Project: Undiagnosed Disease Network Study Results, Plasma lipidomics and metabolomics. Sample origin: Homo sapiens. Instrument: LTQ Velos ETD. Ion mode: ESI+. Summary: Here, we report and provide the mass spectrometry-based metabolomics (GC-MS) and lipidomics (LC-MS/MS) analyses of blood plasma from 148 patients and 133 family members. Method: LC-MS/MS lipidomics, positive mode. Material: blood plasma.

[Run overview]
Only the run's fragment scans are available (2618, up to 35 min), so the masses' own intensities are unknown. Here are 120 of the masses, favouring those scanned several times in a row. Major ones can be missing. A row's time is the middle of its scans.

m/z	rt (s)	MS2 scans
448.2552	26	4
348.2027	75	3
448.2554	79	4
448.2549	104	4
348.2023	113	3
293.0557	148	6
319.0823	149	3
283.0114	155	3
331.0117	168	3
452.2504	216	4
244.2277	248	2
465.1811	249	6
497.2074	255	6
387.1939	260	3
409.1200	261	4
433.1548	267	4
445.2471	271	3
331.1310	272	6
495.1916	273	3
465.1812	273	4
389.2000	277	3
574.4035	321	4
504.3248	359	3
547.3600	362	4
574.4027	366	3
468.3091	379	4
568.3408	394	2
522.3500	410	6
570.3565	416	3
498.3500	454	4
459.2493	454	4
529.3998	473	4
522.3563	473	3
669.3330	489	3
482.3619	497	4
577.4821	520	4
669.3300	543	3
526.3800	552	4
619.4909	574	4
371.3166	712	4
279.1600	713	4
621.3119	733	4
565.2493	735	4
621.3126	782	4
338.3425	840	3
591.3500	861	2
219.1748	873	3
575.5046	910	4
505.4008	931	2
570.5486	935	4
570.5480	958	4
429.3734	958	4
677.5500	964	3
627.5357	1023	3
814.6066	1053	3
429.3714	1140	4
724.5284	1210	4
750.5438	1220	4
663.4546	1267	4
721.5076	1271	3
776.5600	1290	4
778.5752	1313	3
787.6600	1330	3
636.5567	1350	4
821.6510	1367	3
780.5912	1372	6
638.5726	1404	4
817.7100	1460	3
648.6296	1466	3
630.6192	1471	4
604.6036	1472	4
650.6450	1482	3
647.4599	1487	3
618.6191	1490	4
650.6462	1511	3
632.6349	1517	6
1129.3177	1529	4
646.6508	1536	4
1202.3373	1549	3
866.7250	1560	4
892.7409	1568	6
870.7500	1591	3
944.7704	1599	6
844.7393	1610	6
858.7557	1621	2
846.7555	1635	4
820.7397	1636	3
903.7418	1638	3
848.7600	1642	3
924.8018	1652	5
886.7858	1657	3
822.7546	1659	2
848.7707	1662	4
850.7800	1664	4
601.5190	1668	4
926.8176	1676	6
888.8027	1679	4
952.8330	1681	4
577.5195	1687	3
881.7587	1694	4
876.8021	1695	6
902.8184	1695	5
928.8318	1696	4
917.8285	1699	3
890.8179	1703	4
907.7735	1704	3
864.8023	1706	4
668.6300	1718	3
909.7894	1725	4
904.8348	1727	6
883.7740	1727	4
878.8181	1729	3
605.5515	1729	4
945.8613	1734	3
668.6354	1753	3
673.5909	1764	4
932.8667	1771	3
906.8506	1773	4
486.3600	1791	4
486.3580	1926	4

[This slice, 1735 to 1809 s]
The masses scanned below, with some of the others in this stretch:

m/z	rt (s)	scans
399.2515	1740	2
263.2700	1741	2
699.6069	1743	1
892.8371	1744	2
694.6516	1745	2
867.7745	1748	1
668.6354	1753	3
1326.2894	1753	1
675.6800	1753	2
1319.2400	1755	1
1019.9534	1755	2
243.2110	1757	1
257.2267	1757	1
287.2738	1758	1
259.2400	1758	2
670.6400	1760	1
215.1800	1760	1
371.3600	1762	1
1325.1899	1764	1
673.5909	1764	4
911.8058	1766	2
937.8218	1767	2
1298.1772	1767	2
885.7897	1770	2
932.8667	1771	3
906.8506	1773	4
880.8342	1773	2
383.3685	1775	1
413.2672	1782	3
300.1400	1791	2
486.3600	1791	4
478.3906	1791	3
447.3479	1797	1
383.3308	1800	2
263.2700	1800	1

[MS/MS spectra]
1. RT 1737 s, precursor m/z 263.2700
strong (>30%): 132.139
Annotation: Tentative composition C14H35N2O2+.
Annotated peaks:
- 132.139 = C7H18NO+

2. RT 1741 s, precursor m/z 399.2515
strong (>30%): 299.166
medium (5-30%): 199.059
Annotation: Tentative composition C18H40O7P+. Some main peaks are unassigned, so the spectrum may be mixed.

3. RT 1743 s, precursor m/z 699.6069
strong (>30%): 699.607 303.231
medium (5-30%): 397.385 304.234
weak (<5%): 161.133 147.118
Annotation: Likely SE 29:1/18:2, CCCCCC=CCC=CCCCCCCCC(=O)OC1CCC2(C)C(=CCC3C2CCC2(C)C(C(C)CCC(CC)C(C)C)CCC32)C1 or a close isomer (C47H80O2, [M+Na]+). Class: Steroids and steroid derivatives.
Annotated peaks:
- 699.607 = precursor
- 397.385 = C29H49+
- 303.231 = C18H32NaO2+
- 161.133 = C12H17+
- 147.118 = C11H15+

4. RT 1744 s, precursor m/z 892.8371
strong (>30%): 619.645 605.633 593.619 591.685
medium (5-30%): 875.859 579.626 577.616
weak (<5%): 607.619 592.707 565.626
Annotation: Tentative composition C56H110NO6+. A better scan would help confirm this.

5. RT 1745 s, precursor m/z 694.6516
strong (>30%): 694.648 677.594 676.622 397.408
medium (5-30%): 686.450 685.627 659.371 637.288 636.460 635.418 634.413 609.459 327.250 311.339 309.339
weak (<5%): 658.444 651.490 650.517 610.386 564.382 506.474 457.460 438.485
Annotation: Elutes with scan 3, and together they fit one molecule, C47H80O2, as [M+Na]+ there and [M+NH4]+ here. So this ion is probably C47H84NO2+.

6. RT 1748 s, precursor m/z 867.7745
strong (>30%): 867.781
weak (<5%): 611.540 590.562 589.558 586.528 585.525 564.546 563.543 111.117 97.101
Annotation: Tentative composition C55H104NaO5+.
Annotated peaks:
- 867.781 = precursor
- 611.540 = C39H72NaO3+
- 589.558 = C39H73O3+
- 563.543 = C37H71O3+
- 111.117 = C8H15+
- 97.101 = C7H13+

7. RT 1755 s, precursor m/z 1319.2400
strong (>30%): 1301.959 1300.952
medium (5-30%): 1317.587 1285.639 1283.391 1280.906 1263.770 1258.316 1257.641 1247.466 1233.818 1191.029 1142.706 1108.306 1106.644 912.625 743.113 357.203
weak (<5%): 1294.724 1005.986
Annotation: Tentative composition C90H160NO4+. Another ion of the same compound would help confirm this. Some main peaks are unassigned, so the spectrum may be mixed.

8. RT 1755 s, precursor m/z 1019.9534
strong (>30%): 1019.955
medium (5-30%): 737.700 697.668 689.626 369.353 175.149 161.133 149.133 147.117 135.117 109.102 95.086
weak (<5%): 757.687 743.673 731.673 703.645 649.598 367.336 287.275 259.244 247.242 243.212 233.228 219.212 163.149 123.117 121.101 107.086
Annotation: Tentatively CC(C)CCCC(C)C1CCC2C3CC=C4CC(CCCCCCCCC=CCCCCCCCC(=O)OC5CCC6(C)C(=CCC7C6CCC6(C)C(C(C)CCCC(C)C)CCC76)C5)CCC4(C)C3CCC12C or a related isomer (C72H122O2, [M+H]+). Class: Steroids and steroid derivatives.
Chance of each structure for C72H122O2 [M+H]+:
- CC(C)CCCC(C)C1CCC2C3CC=C4CC(CCCCCCCCC=CCCCCCCCC(=O)OC5CCC6(C)C(=CCC7C6CCC6(C)C(C(C)CCCC(C)C)CCC76)C5)CCC4(C)C3CCC12C, p=0.40
- not listed, p=0.60
Annotated peaks:
- 1019.955 = precursor
- 757.687 = C53H89O2+
- 743.673 = C52H87O2+
- 737.700 = C54H89+
- 731.673 = C51H87O2+
- 697.668 = C51H85+
- 689.626 = C48H81O2+
- 369.353 = C27H45+
- 367.336 = C27H43+
- 287.275 = C21H35+
- 259.244 = C19H31+
- 247.242 = C18H31+
- 243.212 = C18H27+
- 233.228 = C17H29+
- 219.212 = C16H27+
- 175.149 = C13H19+
- 163.149 = C12H19+
- 161.133 = C12H17+
- 149.133 = C11H17+
- 147.117 = C11H15+
- 135.117 = C10H15+
- 123.117 = C9H15+
- 121.101 = C9H13+
- 109.102 = C8H13+
- 107.086 = C8H11+
- 95.086 = C7H11+

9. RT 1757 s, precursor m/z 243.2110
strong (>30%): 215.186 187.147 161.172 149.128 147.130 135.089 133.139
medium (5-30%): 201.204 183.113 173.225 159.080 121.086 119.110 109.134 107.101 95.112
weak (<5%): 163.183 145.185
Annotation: Composition C18H27+; not identified further. A better scan would help confirm this. Some main peaks are unassigned, so the spectrum may be mixed.

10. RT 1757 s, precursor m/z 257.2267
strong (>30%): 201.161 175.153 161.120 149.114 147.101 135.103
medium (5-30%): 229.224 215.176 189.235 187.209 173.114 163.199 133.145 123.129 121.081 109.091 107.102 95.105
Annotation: Composition C19H29+; not identified further. A better scan would help confirm this. Some main peaks are unassigned, so the spectrum may be mixed.

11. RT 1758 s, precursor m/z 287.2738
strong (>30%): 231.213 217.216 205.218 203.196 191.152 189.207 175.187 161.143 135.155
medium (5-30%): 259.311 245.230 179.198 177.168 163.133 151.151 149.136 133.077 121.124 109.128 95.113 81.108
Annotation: Composition C21H35+; not identified further. A better scan would help confirm this. Some main peaks are unassigned, so the spectrum may be mixed.

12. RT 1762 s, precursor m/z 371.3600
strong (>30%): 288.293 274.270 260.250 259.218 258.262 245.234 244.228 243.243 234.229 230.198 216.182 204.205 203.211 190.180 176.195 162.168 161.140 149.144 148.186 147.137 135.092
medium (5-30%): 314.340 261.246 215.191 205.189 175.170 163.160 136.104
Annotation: Fragments with one fitting formula: 161.140 C6H17N4O+, 135.092 C8H11N2+.

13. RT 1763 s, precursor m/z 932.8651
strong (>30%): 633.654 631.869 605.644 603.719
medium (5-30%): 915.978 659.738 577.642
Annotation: Tentative composition C59H114NO6+. A better scan would help confirm this.

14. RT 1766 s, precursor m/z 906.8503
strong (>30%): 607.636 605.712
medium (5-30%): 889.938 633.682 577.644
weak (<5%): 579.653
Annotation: Tentative composition C57H112NO6+. A better scan would help confirm this.

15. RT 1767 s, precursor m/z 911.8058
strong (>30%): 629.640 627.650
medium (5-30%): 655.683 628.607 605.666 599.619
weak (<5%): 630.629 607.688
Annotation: Composition C57H108NaO6+; not identified further. A better scan would help confirm this.

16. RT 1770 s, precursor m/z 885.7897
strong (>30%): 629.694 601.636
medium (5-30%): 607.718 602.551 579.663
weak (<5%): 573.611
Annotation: Composition C55H106NaO6+; not identified further. A better scan would help confirm this.

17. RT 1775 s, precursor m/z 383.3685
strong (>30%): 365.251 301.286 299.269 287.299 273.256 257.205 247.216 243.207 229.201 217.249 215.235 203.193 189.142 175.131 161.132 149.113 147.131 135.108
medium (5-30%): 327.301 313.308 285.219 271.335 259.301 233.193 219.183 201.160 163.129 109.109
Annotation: Tentative composition C28H47+. A better scan would help confirm this. Some main peaks are unassigned, so the spectrum may be mixed.

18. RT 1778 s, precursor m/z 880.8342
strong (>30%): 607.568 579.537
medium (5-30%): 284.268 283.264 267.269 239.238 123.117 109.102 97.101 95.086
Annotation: [M+NH4]+ of TG 52:0, C55H106O6 (rule-based lipid annotation).
Annotated peaks:
- 607.568 = C39H75O4+
- 579.537 = C37H71O4+
- 283.264 = C18H35O2+
- 267.269 = C18H35O+
- 239.238 = C16H31O+
- 123.117 = C9H15+
- 109.102 = C8H13+
- 97.101 = C7H13+
- 95.086 = C7H11+

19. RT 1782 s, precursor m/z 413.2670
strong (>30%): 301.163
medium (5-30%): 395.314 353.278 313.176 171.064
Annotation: Tentative composition C24H38NaO4+. Another ion of the same compound would help confirm this.

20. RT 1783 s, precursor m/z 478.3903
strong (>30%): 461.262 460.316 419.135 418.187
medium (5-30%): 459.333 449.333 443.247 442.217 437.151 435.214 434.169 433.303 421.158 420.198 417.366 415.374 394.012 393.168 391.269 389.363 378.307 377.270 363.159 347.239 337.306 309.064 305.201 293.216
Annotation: Tentative composition C29H52NO4+. A better scan would help confirm this.

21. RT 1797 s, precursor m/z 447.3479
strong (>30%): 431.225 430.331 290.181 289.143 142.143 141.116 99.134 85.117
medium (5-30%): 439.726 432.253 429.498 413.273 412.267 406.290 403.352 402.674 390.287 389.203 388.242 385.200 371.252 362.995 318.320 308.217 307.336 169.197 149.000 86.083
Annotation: Tentative composition C28H47O4+. A better scan would help confirm this. Some main peaks are unassigned, so the spectrum may be mixed.

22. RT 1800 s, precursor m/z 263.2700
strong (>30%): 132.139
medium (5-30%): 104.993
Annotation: Tentative composition C14H35N2O2+.
Annotated peaks:
- 132.139 = C7H18NO+

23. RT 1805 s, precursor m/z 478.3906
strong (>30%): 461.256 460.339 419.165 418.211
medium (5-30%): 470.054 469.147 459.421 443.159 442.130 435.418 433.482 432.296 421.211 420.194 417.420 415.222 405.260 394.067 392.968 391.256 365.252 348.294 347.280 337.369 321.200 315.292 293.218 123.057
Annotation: Tentative composition C29H52NO4+. A better scan would help confirm this.

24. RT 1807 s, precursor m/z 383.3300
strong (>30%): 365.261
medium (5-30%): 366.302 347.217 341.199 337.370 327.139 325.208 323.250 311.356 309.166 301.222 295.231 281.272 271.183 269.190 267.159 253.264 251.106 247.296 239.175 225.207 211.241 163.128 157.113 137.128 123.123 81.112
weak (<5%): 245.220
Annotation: Tentative composition C27H43O+. A better scan would help confirm this.

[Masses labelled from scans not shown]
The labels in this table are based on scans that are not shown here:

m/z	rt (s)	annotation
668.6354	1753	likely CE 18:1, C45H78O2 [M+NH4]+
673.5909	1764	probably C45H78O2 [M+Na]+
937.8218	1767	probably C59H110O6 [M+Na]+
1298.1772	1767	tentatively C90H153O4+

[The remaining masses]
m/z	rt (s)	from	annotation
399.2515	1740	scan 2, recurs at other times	tentatively C18H40O7P+ (the spectrum may be mixed) (perhaps background, or a peak's tail)
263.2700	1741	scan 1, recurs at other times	tentatively C14H35N2O2+ (perhaps background, or a peak's tail)
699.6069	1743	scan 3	likely SE 29:1/18:2 or an isomer, C47H80O2 [M+Na]+
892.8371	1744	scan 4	tentatively C56H110NO6+
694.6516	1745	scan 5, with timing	probably [M+NH4]+ of the molecule that gives 699.6069 (likely SE 29:1/18:2 or an isomer)
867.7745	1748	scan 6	tentatively C55H104NaO5+
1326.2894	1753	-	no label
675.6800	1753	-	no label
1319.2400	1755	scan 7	tentatively C90H160NO4+ (the spectrum may be mixed)
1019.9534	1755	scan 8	tentatively CC(C)CCCC(C)C1CCC2C3CC=C4CC(CCCCCCCCC=CCCCCCCCC(=O)OC5CCC6(C)C(=CCC7C6CCC6(C)C(C(C)CCCC(C)C)CCC76)C5)CCC4(C)C3CCC12C or an isomer, C72H122O2 [M+H]+
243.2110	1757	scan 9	probably C18H27+ (the spectrum may be mixed)
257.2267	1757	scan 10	probably C19H29+ (the spectrum may be mixed)
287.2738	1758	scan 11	probably C21H35+ (the spectrum may be mixed)
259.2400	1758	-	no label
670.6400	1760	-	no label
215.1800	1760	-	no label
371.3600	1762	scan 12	no label
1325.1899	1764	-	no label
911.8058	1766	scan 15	probably C57H108NaO6+
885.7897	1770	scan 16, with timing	probably [M+Na]+ of the molecule that gives 880.8342 (TG 52:0)
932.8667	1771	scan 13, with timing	probably [M+NH4]+ of the molecule that gives 937.8218 (C59H110O6)
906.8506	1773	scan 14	tentatively C57H112NO6+
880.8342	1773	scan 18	TG 52:0, C55H106O6 [M+NH4]+
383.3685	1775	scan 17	tentatively C28H47+ (the spectrum may be mixed)
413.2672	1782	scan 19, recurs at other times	tentatively C24H38NaO4+ (perhaps background, or a peak's tail)
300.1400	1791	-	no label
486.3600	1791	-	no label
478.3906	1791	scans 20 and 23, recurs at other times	tentatively C29H52NO4+ (perhaps background, or a peak's tail)
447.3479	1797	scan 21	tentatively C28H47O4+ (the spectrum may be mixed)
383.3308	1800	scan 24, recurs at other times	tentatively C27H43O+ (perhaps background, or a peak's tail)
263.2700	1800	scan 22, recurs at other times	tentatively C14H35N2O2+ (perhaps background, or a peak's tail)

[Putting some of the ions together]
- At 1743 s, 2 masses probably come from one molecule, likely SE 29:1/18:2 or an isomer (C47H80O2): 699.6069 [M+Na]+ and 694.6516 [M+NH4]+.
- At 1767 s, 2 masses probably come from one molecule, C59H110O6: 937.8218 [M+Na]+ and 932.8667 [M+NH4]+.
- At 1773 s, 2 masses probably come from one molecule, TG 52:0 (C55H106O6): 880.8342 [M+NH4]+ and 885.7897 [M+Na]+.